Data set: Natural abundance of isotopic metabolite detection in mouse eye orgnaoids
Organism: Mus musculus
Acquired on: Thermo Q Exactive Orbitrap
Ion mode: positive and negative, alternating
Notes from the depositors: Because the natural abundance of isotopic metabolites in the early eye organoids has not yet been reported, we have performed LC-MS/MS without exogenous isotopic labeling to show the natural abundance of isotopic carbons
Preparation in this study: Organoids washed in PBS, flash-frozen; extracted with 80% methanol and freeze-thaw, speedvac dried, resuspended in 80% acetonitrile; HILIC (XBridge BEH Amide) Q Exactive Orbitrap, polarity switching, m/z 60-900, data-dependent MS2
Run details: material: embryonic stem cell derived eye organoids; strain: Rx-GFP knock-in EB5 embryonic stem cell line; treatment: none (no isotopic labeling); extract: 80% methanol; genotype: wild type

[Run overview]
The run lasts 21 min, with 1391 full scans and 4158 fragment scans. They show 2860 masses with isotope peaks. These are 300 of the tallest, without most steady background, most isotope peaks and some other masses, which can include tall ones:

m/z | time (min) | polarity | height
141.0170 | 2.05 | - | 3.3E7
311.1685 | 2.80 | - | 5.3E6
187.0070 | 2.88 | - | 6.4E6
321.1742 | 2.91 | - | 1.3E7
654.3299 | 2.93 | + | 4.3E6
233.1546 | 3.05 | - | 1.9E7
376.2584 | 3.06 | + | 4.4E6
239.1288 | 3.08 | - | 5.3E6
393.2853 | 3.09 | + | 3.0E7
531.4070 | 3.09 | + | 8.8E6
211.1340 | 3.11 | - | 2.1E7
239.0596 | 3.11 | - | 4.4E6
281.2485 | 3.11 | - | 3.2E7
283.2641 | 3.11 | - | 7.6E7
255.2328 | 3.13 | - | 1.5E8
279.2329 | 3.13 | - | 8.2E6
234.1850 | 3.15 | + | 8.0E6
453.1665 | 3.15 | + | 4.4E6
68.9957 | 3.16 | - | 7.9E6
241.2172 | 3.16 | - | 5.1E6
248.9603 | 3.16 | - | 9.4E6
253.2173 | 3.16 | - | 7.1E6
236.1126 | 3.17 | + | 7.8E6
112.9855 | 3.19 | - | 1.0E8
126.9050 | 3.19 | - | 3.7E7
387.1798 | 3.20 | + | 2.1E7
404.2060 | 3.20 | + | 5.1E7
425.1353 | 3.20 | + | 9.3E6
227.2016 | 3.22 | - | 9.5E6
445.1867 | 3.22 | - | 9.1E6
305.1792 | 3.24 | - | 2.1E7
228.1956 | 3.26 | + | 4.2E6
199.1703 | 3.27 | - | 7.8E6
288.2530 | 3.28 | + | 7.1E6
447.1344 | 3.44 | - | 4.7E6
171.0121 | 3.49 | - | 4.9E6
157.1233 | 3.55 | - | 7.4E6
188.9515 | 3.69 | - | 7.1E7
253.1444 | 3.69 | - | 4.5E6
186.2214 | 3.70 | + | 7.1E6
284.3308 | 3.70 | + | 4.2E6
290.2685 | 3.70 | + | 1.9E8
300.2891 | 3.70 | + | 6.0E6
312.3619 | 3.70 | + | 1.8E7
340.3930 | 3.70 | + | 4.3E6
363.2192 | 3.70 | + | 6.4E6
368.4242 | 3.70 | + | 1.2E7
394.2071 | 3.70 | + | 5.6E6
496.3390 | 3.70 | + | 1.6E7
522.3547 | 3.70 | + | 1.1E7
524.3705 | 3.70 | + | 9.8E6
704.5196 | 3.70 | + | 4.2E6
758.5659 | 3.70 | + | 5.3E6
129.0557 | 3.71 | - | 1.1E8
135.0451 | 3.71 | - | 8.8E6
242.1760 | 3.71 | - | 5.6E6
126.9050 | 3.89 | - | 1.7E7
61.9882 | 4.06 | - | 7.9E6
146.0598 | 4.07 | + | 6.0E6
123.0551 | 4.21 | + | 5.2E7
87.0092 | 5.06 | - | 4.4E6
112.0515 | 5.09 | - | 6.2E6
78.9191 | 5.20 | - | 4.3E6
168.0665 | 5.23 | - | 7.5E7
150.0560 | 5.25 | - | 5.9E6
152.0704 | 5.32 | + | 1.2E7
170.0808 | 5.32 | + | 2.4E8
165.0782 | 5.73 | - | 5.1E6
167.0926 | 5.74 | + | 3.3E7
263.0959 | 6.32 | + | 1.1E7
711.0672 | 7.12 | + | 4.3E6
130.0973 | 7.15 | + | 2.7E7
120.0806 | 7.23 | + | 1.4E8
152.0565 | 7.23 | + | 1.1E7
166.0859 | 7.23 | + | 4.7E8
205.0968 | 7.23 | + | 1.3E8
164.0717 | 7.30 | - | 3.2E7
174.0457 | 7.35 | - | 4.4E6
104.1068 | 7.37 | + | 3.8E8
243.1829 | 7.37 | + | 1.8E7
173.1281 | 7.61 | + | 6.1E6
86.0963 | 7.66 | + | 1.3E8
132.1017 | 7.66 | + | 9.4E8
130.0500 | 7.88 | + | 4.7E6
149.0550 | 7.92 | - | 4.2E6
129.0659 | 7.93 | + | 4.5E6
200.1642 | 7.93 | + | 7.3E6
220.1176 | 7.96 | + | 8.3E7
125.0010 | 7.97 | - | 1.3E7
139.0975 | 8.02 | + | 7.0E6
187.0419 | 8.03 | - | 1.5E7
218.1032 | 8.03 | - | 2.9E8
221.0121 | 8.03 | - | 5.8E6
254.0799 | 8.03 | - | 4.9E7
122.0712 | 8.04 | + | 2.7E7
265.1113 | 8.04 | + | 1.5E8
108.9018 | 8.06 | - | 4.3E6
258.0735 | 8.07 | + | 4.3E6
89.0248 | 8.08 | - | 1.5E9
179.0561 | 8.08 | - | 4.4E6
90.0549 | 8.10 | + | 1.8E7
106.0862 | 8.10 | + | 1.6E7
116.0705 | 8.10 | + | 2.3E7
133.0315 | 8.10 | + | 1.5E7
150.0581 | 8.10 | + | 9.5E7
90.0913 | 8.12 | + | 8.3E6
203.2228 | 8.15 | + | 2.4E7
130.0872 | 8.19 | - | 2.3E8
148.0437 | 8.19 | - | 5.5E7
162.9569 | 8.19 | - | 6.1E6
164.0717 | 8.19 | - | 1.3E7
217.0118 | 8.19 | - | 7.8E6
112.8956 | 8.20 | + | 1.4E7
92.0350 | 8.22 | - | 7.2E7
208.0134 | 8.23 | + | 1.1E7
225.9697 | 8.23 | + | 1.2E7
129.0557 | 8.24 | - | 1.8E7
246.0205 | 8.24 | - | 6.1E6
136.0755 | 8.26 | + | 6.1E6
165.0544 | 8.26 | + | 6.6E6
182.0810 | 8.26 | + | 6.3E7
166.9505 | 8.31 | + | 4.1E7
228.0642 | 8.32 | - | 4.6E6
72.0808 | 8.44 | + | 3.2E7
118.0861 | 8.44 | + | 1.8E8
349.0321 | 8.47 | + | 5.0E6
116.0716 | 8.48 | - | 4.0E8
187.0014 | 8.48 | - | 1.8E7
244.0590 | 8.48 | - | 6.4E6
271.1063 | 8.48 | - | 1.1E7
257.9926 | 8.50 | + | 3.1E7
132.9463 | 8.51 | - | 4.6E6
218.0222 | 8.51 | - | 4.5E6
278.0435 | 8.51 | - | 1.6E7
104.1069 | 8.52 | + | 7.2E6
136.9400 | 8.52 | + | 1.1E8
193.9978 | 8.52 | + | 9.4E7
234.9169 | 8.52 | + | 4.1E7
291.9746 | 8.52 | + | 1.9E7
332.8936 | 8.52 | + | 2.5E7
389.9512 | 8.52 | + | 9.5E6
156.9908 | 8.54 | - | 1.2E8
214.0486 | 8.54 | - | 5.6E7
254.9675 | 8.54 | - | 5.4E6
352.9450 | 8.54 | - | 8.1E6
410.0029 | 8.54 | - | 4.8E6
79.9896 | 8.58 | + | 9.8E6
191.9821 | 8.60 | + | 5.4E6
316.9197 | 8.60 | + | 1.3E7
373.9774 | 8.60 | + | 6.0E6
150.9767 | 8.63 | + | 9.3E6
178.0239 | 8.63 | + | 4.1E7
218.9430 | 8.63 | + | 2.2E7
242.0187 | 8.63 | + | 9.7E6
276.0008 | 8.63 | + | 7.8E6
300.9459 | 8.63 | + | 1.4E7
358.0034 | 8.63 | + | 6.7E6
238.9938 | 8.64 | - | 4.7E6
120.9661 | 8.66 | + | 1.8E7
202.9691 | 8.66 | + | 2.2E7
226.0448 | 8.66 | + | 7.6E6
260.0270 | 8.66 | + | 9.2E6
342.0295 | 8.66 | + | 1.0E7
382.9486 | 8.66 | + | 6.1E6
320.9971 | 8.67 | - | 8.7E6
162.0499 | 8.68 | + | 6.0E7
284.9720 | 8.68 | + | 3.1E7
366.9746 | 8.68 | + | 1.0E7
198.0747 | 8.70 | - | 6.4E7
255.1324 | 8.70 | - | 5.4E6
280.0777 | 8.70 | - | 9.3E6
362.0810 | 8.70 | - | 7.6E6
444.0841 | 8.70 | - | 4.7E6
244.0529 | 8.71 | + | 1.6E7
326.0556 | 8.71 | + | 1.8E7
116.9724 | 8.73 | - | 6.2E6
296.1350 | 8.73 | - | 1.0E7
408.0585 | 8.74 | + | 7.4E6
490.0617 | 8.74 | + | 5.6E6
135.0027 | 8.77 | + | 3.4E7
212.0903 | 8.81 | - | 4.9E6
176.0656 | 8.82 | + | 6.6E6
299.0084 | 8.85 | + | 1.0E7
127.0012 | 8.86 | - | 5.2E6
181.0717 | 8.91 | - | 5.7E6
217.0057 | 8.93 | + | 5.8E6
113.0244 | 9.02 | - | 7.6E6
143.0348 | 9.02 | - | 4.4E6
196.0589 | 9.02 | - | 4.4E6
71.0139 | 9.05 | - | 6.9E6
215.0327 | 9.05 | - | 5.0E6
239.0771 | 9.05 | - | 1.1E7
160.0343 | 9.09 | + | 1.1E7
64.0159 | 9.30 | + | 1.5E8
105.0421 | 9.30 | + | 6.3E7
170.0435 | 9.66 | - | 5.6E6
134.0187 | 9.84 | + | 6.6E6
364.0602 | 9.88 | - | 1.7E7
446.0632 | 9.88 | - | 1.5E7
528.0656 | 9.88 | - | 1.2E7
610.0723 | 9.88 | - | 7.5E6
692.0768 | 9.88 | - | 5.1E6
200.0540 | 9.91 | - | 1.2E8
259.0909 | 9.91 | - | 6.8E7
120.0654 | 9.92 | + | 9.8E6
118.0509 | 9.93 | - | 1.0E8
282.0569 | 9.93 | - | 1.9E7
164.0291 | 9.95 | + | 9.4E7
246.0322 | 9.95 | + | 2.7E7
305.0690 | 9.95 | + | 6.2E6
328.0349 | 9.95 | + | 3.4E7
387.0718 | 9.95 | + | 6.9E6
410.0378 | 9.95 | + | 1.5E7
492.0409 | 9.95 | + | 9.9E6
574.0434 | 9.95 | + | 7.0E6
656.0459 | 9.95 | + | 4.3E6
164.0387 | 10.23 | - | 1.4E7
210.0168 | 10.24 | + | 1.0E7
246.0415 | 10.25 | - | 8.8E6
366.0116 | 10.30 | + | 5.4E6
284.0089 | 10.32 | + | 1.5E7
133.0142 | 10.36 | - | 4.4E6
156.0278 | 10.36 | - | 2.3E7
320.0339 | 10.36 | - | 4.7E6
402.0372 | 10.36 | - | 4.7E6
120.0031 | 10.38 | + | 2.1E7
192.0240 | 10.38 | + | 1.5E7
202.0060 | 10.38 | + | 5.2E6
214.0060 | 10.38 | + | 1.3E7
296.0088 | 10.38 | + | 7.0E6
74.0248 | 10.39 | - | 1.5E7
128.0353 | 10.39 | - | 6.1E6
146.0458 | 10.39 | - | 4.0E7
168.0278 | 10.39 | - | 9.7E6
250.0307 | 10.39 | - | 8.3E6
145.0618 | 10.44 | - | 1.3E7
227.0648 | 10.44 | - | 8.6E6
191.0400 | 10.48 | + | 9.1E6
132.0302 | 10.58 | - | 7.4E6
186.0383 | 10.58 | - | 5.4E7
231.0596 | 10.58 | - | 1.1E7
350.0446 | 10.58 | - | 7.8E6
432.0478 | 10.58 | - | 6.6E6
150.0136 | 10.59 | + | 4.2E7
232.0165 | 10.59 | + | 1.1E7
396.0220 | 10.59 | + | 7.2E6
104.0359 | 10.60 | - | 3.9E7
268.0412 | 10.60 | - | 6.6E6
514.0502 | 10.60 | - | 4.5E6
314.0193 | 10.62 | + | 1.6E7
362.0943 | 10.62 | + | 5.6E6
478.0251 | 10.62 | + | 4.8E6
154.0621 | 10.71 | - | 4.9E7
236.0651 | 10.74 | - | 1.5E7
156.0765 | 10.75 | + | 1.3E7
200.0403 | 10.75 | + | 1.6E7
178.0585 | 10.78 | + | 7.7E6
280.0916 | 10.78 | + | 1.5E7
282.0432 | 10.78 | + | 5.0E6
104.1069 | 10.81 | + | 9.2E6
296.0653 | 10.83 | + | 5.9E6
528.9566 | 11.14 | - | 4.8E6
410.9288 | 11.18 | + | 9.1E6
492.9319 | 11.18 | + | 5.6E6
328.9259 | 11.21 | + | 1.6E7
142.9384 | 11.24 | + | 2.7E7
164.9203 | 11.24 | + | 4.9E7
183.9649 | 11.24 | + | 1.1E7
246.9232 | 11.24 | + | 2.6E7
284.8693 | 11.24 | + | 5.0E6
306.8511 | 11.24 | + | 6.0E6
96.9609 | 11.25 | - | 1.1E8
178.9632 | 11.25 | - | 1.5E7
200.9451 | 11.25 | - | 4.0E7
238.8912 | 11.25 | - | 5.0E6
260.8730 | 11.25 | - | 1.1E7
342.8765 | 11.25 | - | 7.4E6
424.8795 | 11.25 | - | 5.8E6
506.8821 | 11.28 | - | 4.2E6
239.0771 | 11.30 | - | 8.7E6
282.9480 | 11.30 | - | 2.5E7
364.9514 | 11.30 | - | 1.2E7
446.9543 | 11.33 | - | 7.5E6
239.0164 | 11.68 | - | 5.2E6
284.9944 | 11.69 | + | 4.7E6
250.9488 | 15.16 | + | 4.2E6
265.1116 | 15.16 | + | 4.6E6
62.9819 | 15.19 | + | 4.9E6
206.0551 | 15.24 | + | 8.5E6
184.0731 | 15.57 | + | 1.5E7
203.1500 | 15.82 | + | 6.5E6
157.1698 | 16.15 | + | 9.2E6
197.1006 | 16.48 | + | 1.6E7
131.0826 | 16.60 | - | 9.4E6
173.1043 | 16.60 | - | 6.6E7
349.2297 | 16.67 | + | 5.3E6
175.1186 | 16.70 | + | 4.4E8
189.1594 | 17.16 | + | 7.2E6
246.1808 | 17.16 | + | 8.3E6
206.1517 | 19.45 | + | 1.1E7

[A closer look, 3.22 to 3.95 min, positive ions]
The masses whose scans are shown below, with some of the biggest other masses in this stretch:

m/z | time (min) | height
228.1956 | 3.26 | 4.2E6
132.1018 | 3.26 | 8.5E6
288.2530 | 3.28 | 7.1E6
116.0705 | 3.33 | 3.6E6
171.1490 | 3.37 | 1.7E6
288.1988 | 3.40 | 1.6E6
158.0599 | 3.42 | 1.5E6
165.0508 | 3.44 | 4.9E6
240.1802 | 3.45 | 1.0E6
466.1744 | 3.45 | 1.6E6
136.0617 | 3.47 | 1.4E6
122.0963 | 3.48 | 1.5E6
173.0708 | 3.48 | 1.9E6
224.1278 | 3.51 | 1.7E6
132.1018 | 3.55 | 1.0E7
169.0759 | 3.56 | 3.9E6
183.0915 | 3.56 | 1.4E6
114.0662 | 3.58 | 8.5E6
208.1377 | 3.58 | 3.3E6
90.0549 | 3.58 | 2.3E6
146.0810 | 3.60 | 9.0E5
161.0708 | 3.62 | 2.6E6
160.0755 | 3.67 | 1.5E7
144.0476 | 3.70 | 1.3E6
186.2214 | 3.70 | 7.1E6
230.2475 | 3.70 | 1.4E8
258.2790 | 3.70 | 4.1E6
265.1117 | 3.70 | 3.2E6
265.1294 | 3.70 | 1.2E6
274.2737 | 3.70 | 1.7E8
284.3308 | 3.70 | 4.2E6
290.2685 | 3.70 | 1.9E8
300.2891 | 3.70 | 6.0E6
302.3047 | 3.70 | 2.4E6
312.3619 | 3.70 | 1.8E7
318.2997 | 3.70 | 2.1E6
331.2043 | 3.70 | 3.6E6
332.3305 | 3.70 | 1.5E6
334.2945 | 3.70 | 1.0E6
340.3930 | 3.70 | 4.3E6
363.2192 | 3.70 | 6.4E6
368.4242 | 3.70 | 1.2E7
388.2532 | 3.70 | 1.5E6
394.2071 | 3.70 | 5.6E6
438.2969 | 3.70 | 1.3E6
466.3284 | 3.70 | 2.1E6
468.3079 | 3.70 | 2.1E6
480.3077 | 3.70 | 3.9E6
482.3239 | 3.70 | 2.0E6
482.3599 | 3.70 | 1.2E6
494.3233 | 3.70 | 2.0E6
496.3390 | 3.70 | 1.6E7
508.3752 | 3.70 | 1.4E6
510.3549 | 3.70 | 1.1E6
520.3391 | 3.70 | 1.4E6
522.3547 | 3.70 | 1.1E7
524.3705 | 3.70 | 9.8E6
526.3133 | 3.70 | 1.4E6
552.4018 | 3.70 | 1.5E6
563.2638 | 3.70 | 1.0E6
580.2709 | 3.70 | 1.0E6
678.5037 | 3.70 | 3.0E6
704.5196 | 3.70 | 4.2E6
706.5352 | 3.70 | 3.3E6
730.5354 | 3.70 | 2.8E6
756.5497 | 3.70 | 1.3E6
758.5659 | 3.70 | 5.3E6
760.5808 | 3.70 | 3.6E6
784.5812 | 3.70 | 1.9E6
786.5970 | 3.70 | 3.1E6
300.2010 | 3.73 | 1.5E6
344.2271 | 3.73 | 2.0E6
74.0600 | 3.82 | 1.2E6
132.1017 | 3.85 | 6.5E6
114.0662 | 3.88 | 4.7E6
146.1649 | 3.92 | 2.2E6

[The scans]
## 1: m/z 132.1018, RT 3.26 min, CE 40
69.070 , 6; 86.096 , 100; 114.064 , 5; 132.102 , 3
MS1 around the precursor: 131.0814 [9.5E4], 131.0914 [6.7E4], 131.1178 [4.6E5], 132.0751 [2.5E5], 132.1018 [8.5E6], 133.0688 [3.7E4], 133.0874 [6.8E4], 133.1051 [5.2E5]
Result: Likely formula C6H13NO2 ([M+H]+, ion C6H14NO2+). Confidence 0.99. Likely class: Carboxylic acids and derivatives.
Structure candidates for C6H13NO2 [M+H]+, most likely first:
0.22 Isoleucine, CCC(C)C(N)C(=O)O
0.12 Leucine, CC(C)CC(N)C(=O)O
0.04 Norleucine, CCCCC(N)C(=O)O
0.62 other
Fragment ions:
69.070: C5H9+
86.096: C5H12N+
132.102: C6H14NO2+ (precursor)

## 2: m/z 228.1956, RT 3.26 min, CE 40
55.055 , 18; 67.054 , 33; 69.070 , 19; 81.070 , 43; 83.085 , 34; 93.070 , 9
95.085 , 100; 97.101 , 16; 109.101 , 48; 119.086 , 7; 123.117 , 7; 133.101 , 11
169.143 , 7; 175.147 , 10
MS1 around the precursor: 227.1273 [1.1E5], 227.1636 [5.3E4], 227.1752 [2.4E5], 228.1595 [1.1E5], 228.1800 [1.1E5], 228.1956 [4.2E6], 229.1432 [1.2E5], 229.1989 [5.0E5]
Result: Ion formula C13H26NO2+; adduct and structure open. Confidence 1.00. Likely class: Fatty Acyls.
Fragment ions:
55.055: C4H7+
67.054: C5H7+
69.070: C5H9+
81.070: C6H9+
83.085: C6H11+
93.070: C7H9+
95.085: C7H11+
97.101: C7H13+
109.101: C8H13+
119.086: C9H11+
123.117: C9H15+
133.101: C10H13+
175.147: C13H19+

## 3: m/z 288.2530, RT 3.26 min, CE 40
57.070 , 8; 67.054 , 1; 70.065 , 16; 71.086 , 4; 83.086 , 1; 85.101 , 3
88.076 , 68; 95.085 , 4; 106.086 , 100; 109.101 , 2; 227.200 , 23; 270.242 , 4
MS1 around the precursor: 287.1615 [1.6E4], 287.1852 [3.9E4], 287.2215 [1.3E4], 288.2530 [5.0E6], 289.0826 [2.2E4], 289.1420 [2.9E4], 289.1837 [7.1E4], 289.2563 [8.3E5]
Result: Neutral formula C16H33NO3 ([M+H]+); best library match Lauryl diethanolamide, SMILES CCCCCCCCCCCC(=O)N(CCO)CCO. The spectrum does not place double bonds or branches.
Fragment ions:
57.070: C4H9+
67.054: C5H7+
70.065: C4H8N+
71.086: C5H11+
83.086: C6H11+
85.101: C6H13+
88.076: C4H10NO+
95.085: C7H11+
106.086: C4H12NO2+
109.101: C8H13+
227.200: C14H27O2+
270.242: C16H32NO2+

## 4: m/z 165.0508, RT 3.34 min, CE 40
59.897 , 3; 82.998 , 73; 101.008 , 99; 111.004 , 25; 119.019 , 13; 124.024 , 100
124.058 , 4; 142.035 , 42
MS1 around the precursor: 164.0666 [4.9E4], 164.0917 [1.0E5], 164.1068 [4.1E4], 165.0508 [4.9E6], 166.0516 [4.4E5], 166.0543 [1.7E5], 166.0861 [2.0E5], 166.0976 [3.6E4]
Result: Reads as magnesium adduct ion (MgC6H9N2O2+). Confidence 0.87.

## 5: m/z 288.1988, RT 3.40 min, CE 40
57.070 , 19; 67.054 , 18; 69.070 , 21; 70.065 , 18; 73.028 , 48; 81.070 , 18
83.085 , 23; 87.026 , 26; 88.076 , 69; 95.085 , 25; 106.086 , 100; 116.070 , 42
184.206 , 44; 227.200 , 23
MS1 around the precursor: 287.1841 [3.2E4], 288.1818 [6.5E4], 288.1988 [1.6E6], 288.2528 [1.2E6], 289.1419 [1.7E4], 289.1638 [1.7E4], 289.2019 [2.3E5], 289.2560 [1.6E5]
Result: [M+H]+ of C15H29NO2S; a weak lead is 2-undecyl-1,3-thiazolidine-4-carboxylic Acid, CCCCCCCCCCCC1NC(C(=O)O)CS1 or something close to it. Confidence 0.54.
Fragment ions:
57.070: C4H9+
67.054: C5H7+
69.070: C5H9+
70.065: C4H8N+
73.028: C3H5O2+
81.070: C6H9+
83.085: C6H11+
87.026: C4H7S+
88.076: C4H10NO+
95.085: C7H11+
106.086: C4H12NO2+
116.070: C5H10NO2+
184.206: C12H26N+
227.200: C14H27O2+

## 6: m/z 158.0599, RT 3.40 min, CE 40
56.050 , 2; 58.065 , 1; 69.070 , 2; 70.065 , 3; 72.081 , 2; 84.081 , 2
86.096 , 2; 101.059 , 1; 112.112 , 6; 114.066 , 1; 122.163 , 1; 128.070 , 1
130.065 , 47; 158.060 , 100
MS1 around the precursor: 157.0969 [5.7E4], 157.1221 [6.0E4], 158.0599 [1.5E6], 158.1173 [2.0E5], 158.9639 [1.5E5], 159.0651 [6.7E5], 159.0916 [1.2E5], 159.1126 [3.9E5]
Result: Precursor loses CO to 130.065. Low-mass fragments fit 130.065 C9H8N+. Commonly read as 130.065 (indole methylene), though other structures fit. No formula scored well. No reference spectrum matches.

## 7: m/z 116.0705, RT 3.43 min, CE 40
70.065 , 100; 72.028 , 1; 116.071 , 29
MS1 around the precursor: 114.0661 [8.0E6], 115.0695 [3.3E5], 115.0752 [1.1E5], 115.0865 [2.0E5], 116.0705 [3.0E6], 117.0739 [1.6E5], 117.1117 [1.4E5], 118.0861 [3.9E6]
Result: Likely formula C5H9NO2 ([M+H]+, ion C5H10NO2+). Confidence 0.77. Likely class: Carboxylic acids and derivatives.
Structure candidates for C5H9NO2 [M+H]+, most likely first:
0.34 Proline, O=C(O)C1CCCN1
0.03 Allylglycine, C=CCC(N)C(=O)O
0.63 other
Fragment ions:
70.065: C4H8N+
116.071: C5H10NO2+ (precursor)

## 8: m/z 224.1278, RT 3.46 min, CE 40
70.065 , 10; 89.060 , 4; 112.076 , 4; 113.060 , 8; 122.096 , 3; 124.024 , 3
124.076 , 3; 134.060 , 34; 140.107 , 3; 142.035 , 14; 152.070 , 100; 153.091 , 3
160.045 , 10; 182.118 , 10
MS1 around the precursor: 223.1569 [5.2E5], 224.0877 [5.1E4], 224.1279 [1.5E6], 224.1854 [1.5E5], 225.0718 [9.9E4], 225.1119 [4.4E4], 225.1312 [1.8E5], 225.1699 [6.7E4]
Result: Ion formula C12H18NO3+; adduct and structure open. Confidence 0.97.
Fragment ions:
70.065: C4H8N+
113.060: C6H9O2+
134.060: C8H8NO+
152.070: C8H10NO2+
182.118: C10H16NO2+

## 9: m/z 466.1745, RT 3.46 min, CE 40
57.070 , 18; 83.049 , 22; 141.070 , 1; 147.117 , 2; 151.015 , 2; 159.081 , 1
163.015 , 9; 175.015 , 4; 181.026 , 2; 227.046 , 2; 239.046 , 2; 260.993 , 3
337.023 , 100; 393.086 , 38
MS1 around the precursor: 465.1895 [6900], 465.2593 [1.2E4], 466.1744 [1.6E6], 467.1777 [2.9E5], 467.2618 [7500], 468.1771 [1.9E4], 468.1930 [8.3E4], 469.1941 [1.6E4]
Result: Low-mass fragments fit 83.049 C5H7O+, 57.070 C4H9+. No formula scored well. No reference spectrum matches.

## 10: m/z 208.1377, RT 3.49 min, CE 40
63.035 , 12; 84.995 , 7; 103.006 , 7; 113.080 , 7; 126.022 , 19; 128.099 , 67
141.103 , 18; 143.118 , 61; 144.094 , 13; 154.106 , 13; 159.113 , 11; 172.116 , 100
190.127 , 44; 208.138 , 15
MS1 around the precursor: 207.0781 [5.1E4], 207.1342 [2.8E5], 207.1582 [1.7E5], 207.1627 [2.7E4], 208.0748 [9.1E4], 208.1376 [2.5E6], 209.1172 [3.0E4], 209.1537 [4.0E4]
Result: Precursor loses H2O to 190.127, 2 H2O to 172.116, 3 H2O to 154.106. No formula scored well. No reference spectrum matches.

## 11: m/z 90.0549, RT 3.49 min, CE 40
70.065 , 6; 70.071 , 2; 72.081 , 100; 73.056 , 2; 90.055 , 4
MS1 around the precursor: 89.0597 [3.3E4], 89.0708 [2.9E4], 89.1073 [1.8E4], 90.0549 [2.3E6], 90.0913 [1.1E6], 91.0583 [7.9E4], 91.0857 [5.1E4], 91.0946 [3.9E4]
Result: Ion formula probably C3H8NO2+. Much of the strong signal is not assigned to this ion.

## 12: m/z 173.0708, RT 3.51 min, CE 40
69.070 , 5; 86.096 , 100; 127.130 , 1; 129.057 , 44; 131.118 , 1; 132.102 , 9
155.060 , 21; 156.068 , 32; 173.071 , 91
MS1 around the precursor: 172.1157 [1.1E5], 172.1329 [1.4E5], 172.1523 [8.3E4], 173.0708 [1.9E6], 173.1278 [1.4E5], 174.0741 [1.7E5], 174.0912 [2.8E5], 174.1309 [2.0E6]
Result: Ion formula probably C10H9N2O+. This spectrum alone may not be enough to confirm it.

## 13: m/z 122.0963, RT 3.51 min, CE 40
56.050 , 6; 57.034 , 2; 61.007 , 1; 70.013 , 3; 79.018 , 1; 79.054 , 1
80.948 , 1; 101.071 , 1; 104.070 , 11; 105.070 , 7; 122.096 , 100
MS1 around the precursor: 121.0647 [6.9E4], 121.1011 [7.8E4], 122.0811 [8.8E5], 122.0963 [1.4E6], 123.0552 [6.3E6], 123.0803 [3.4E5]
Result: Ion formula C8H12N+; adduct and structure open.

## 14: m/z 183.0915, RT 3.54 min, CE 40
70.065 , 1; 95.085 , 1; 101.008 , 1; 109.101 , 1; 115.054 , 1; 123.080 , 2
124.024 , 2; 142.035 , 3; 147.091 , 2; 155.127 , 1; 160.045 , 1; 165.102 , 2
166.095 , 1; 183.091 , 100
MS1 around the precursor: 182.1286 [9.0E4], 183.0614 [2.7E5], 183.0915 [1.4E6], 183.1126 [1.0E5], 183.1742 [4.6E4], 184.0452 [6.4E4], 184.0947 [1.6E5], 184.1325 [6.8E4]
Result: Low-mass fragments fit 115.054 C9H7+, 109.101 C8H13+, 95.085 C7H11+. No formula scored well. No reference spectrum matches.

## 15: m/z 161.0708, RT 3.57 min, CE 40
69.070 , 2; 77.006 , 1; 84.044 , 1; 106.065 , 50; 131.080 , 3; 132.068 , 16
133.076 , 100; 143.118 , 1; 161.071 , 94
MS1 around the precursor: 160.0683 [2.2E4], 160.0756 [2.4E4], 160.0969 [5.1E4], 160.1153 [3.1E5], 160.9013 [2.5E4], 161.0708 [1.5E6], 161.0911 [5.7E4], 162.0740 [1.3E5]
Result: Likely formula C9H8N2O ([M+H]+, ion C9H9N2O+). Confidence 1.00.
Structure candidates for C9H8N2O [M+H]+, most likely first:
0.20 N-(1H-indol-3-yl)formamide, O=CNc1c[nH]c2ccccc12
0.04 4-(1,3-oxazol-5-yl)aniline, Nc1ccc(-c2cnco2)cc1
0.76 other
Fragment ions:
106.065: C7H8N+
132.068: C8H8N2+•
133.076: C8H9N2+
161.071: C9H9N2O+ (precursor)

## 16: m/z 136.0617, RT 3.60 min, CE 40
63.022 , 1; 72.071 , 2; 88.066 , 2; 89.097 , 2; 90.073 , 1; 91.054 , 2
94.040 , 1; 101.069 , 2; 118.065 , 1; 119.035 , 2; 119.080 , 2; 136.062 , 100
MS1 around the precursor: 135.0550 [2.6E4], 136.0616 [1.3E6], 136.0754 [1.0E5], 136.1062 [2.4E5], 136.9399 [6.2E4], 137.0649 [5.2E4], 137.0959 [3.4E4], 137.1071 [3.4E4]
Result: Ion formula C5H6N5+; adduct and structure open.

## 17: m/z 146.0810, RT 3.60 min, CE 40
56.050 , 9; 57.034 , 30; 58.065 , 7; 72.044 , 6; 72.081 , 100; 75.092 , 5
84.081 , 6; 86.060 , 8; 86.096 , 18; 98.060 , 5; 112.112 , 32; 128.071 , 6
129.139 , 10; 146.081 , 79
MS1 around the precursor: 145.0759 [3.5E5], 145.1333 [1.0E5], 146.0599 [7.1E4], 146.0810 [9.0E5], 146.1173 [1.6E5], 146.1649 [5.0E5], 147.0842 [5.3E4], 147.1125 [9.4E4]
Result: Ion formula C6H12NO3+; adduct and structure open. Confidence 0.99.
Fragment ions:
56.050: C3H6N+
57.034: C3H5O+
58.065: C3H8N+
72.044: C3H6NO+
72.081: C4H10N+
84.081: C5H10N+
86.060: C4H8NO+
98.060: C5H8NO+
128.071: C6H10NO2+
146.081: C6H12NO3+ (precursor)

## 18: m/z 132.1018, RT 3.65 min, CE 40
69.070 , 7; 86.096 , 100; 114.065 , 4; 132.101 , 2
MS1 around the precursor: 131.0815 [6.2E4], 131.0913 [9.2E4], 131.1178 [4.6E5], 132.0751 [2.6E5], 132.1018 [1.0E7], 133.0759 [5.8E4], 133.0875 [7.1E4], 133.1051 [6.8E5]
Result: Likely formula C6H13NO2 ([M+H]+, ion C6H14NO2+). Confidence 0.99.
Structure candidates for C6H13NO2 [M+H]+, most likely first:
0.22 Isoleucine, CCC(C)C(N)C(=O)O
0.12 Leucine, CC(C)CC(N)C(=O)O
0.04 Norleucine, CCCCC(N)C(=O)O
0.62 other
Fragment ions:
69.070: C5H9+
86.096: C5H12N+
132.101: C6H14NO2+ (precursor)

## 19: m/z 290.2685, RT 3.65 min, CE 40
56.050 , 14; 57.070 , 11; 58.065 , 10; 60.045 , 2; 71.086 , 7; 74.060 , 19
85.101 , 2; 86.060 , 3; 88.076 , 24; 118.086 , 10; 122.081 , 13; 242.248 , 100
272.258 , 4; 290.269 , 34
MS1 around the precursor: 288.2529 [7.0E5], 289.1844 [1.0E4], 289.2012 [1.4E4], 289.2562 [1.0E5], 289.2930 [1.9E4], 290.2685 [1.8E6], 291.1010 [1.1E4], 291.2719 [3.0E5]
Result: Ion formula C16H36NO3+; adduct and structure open. Confidence 0.99. Likely class: Organonitrogen compounds.
Fragment ions:
56.050: C3H6N+
57.070: C4H9+
58.065: C3H8N+
71.086: C5H11+
74.060: C3H8NO+
88.076: C4H10NO+
118.086: C5H12NO2+
122.081: C4H12NO3+
242.248: C15H32NO+
272.258: C16H34NO2+
290.269: C16H36NO3+ (precursor)

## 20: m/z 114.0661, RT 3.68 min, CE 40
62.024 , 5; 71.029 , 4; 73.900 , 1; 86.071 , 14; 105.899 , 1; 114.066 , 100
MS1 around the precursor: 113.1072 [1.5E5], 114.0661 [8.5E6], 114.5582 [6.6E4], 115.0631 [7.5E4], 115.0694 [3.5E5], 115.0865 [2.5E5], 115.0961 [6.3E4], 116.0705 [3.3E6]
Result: Likely formula C4H7N3O ([M+H]+, ion C4H8N3O+). Confidence 0.98.
Fragment ions:
86.071: C3H8N3+
114.066: C4H8N3O+ (precursor)

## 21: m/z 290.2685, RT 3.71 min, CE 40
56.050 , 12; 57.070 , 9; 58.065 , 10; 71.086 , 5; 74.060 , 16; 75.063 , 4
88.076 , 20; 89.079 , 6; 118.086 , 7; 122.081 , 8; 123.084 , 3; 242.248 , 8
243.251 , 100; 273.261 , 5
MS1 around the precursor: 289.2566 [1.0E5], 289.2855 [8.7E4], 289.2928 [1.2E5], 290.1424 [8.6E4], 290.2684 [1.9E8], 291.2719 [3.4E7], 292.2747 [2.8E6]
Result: Ion formula probably C16H36NO3+. Much of the strong signal is not assigned to this ion.

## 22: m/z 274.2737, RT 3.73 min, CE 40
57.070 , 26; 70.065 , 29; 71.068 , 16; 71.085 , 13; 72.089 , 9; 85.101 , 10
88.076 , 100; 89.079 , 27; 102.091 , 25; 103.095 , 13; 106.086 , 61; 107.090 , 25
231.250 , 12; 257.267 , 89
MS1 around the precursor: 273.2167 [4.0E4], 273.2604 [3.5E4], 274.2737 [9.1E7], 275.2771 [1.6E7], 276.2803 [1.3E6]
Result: Ion formula C16H36NO2+; adduct and structure open. Confidence 1.00.
Fragment ions:
57.070: C4H9+
71.085: C5H11+
85.101: C6H13+

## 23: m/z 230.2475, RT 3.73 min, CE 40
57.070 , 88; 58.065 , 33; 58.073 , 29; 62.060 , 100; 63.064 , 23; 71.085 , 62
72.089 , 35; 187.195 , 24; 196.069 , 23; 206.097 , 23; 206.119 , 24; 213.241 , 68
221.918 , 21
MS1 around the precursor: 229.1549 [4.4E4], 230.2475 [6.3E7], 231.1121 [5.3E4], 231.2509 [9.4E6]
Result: Ion formula C14H32NO+; adduct and structure open. Confidence 0.99.
Fragment ions:
57.070: C4H9+
58.065: C3H8N+
62.060: C2H8NO+
71.085: C5H11+

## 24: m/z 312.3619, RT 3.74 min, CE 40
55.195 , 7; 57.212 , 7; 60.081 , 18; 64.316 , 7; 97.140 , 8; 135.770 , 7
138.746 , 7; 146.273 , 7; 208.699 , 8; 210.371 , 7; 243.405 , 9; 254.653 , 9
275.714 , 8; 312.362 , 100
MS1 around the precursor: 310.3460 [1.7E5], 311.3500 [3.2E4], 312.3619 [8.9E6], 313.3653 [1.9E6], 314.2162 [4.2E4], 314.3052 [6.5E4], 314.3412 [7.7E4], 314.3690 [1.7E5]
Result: Ion formula C21H46N+; adduct and structure open. This scan alone may not settle the call.

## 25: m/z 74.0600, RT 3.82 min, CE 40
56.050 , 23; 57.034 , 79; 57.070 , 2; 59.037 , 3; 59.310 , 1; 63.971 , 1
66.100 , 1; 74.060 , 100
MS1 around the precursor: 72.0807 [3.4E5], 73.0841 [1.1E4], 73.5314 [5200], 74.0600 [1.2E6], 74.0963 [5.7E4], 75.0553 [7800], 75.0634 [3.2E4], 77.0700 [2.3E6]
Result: Ion formula C3H8NO+; adduct and structure open. Possibly formed in the source. Confidence 1.00.
Fragment ions:
56.050: C3H6N+
57.034: C3H5O+
74.060: C3H8NO+ (precursor)

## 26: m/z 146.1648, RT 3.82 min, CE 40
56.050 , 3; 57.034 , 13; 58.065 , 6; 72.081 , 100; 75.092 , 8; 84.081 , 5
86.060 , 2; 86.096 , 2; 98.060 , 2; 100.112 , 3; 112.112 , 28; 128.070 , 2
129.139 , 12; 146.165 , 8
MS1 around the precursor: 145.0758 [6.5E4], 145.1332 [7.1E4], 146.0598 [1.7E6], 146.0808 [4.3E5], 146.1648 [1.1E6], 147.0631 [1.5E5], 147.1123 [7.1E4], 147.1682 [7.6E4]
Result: C7H19N3, seen as [M+H]+. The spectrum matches spermidine, NCCCCNCCCN (MSI level 2). No standard was run, so an isomer is possible. (Organic nitrogen compounds / Organonitrogen compounds).
Fragment ions:
58.065: C3H8N+
72.081: C4H10N+
75.092: C3H11N2+
129.139: C7H17N2+
146.165: C7H20N3+ (precursor)

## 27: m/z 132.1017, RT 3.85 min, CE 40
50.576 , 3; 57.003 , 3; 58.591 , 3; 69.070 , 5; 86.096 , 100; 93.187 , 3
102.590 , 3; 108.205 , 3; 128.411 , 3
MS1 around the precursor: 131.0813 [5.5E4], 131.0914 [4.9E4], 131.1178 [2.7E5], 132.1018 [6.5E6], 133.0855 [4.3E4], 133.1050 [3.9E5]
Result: Likely formula C6H13NO2 ([M+H]+, ion C6H14NO2+). Confidence 0.77.
Structure candidates for C6H13NO2 [M+H]+, most likely first:
0.34 Leucine, CC(C)CC(N)C(=O)O
0.08 Isoleucine, CCC(C)C(N)C(=O)O
0.58 other
Fragment ions:
69.070: C5H9+
86.096: C5H12N+

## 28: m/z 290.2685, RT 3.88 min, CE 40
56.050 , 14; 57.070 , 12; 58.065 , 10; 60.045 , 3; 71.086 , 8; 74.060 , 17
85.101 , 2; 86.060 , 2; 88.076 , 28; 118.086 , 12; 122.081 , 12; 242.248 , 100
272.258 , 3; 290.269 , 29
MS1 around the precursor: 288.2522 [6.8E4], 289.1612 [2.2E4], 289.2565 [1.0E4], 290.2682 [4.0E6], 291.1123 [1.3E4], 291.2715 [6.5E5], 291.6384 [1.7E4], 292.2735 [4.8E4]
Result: Ion formula C16H36NO3+; adduct and structure open. Confidence 0.99. Likely class: Organonitrogen compounds.
Fragment ions:
56.050: C3H6N+
57.070: C4H9+
58.065: C3H8N+
71.086: C5H11+
74.060: C3H8NO+
88.076: C4H10NO+
118.086: C5H12NO2+
122.081: C4H12NO3+
242.248: C15H32NO+
290.269: C16H36NO3+ (precursor)

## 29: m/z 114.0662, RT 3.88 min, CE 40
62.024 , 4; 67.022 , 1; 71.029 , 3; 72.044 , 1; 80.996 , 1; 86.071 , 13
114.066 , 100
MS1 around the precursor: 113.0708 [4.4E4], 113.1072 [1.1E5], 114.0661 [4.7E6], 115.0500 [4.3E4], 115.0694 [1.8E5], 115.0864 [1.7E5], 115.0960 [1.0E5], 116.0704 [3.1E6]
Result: Likely formula C4H7N3O ([M+H]+, ion C4H8N3O+). Confidence 0.98.
Fragment ions:
72.044: C3H6NO+
86.071: C3H8N3+
114.066: C4H8N3O+ (precursor)

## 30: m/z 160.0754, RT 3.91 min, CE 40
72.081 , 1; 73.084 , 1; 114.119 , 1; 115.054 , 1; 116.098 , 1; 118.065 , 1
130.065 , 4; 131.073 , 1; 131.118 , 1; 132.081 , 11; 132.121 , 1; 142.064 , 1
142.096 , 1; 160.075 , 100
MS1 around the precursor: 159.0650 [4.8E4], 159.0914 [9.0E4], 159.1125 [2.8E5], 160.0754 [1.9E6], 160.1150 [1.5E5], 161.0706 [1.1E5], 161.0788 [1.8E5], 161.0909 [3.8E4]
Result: Likely formula C10H9NO ([M+H]+, ion C10H10NO+). Confidence 0.91. Likely class: Indoles and derivatives.
Structure candidates for C10H9NO [M+H]+, most likely first:
0.34 Indole-3-acetaldehyde, O=CCc1c[nH]c2ccccc12
0.66 other
Fragment ions:
115.054: C9H7+
118.065: C8H8N+
130.065: C9H8N+
132.081: C9H10N+
142.064: C10H8N+
160.075: C10H10NO+ (precursor)

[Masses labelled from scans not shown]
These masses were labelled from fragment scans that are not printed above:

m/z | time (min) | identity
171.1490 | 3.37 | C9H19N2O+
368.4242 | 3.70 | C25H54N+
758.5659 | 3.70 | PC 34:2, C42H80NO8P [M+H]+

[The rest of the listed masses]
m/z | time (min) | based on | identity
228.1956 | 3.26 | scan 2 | C13H26NO2+
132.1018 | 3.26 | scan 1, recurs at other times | probably C6H13NO2 [M+H]+ (perhaps background, or a peak's tail)
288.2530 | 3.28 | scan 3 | putatively Lauryl diethanolamide or an isomer, C16H33NO3 [M+H]+, usually a lab contaminant
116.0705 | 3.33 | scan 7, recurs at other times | probably C5H9NO2 [M+H]+ (perhaps background, or a peak's tail)
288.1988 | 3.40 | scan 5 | tentatively 2-undecyl-1,3-thiazolidine-4-carboxylic Acid or an isomer, C15H29NO2S [M+H]+
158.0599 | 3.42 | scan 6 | no label
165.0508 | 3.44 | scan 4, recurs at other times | probably a magnesium adduct ion (perhaps background, or a peak's tail)
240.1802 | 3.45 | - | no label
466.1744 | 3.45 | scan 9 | no label
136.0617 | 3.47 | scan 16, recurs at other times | probably C5H6N5+ (perhaps background, or a peak's tail)
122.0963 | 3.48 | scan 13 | probably C8H12N+
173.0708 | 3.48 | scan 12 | tentatively C10H9N2O+
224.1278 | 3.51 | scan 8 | C12H18NO3+
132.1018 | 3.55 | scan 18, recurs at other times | probably C6H13NO2 [M+H]+ (perhaps background, or a peak's tail)
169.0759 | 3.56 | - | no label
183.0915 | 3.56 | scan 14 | no label
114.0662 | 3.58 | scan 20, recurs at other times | probably C4H7N3O [M+H]+ (perhaps background, or a peak's tail)
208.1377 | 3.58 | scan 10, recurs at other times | no label (perhaps background, or a peak's tail)
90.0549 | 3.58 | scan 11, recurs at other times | tentatively C3H8NO2+ (the spectrum may be mixed) (perhaps background, or a peak's tail)
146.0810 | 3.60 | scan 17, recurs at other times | C6H12NO3+ (perhaps background, or a peak's tail)
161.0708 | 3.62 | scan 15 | probably C9H8N2O [M+H]+
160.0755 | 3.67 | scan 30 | probably C10H9NO [M+H]+
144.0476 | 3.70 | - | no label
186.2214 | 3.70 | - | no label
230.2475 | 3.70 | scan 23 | C14H32NO+
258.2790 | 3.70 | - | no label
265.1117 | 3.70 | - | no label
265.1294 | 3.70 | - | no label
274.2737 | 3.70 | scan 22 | C16H36NO2+
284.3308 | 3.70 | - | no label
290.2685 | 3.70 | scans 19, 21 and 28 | C16H36NO3+
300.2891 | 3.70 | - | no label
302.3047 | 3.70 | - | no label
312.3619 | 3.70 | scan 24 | probably C21H46N+
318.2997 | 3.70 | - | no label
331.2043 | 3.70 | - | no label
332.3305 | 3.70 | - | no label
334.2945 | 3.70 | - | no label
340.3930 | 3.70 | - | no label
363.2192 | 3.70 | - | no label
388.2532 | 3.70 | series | probably a PEG-type polymer or detergent, one of a series 44.026 Da apart in neutral mass
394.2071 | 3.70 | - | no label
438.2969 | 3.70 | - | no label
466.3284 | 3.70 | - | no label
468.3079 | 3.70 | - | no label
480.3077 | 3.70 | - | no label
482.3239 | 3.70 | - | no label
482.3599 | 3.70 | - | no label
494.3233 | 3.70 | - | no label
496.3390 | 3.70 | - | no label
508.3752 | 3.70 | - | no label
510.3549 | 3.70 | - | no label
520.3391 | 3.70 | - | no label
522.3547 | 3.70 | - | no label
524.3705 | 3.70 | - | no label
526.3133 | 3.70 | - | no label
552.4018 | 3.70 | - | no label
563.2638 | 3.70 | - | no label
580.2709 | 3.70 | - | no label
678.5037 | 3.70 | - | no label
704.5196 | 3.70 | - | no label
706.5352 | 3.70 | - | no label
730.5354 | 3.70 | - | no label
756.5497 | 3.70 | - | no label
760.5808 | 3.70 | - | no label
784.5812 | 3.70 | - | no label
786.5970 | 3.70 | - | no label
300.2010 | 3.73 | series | probably a PEG-type polymer or detergent, one of a series 44.026 Da apart in neutral mass
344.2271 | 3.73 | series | probably a PEG-type polymer or detergent, one of a series 44.026 Da apart in neutral mass
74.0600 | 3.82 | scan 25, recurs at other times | C3H8NO+ (perhaps background, or a peak's tail)
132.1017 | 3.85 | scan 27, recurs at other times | probably C6H13NO2 [M+H]+ (perhaps background, or a peak's tail)
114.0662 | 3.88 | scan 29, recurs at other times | probably C4H7N3O [M+H]+ (perhaps background, or a peak's tail)
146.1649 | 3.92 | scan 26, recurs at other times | putatively spermidine, C7H19N3 [M+H]+ (perhaps background, or a peak's tail)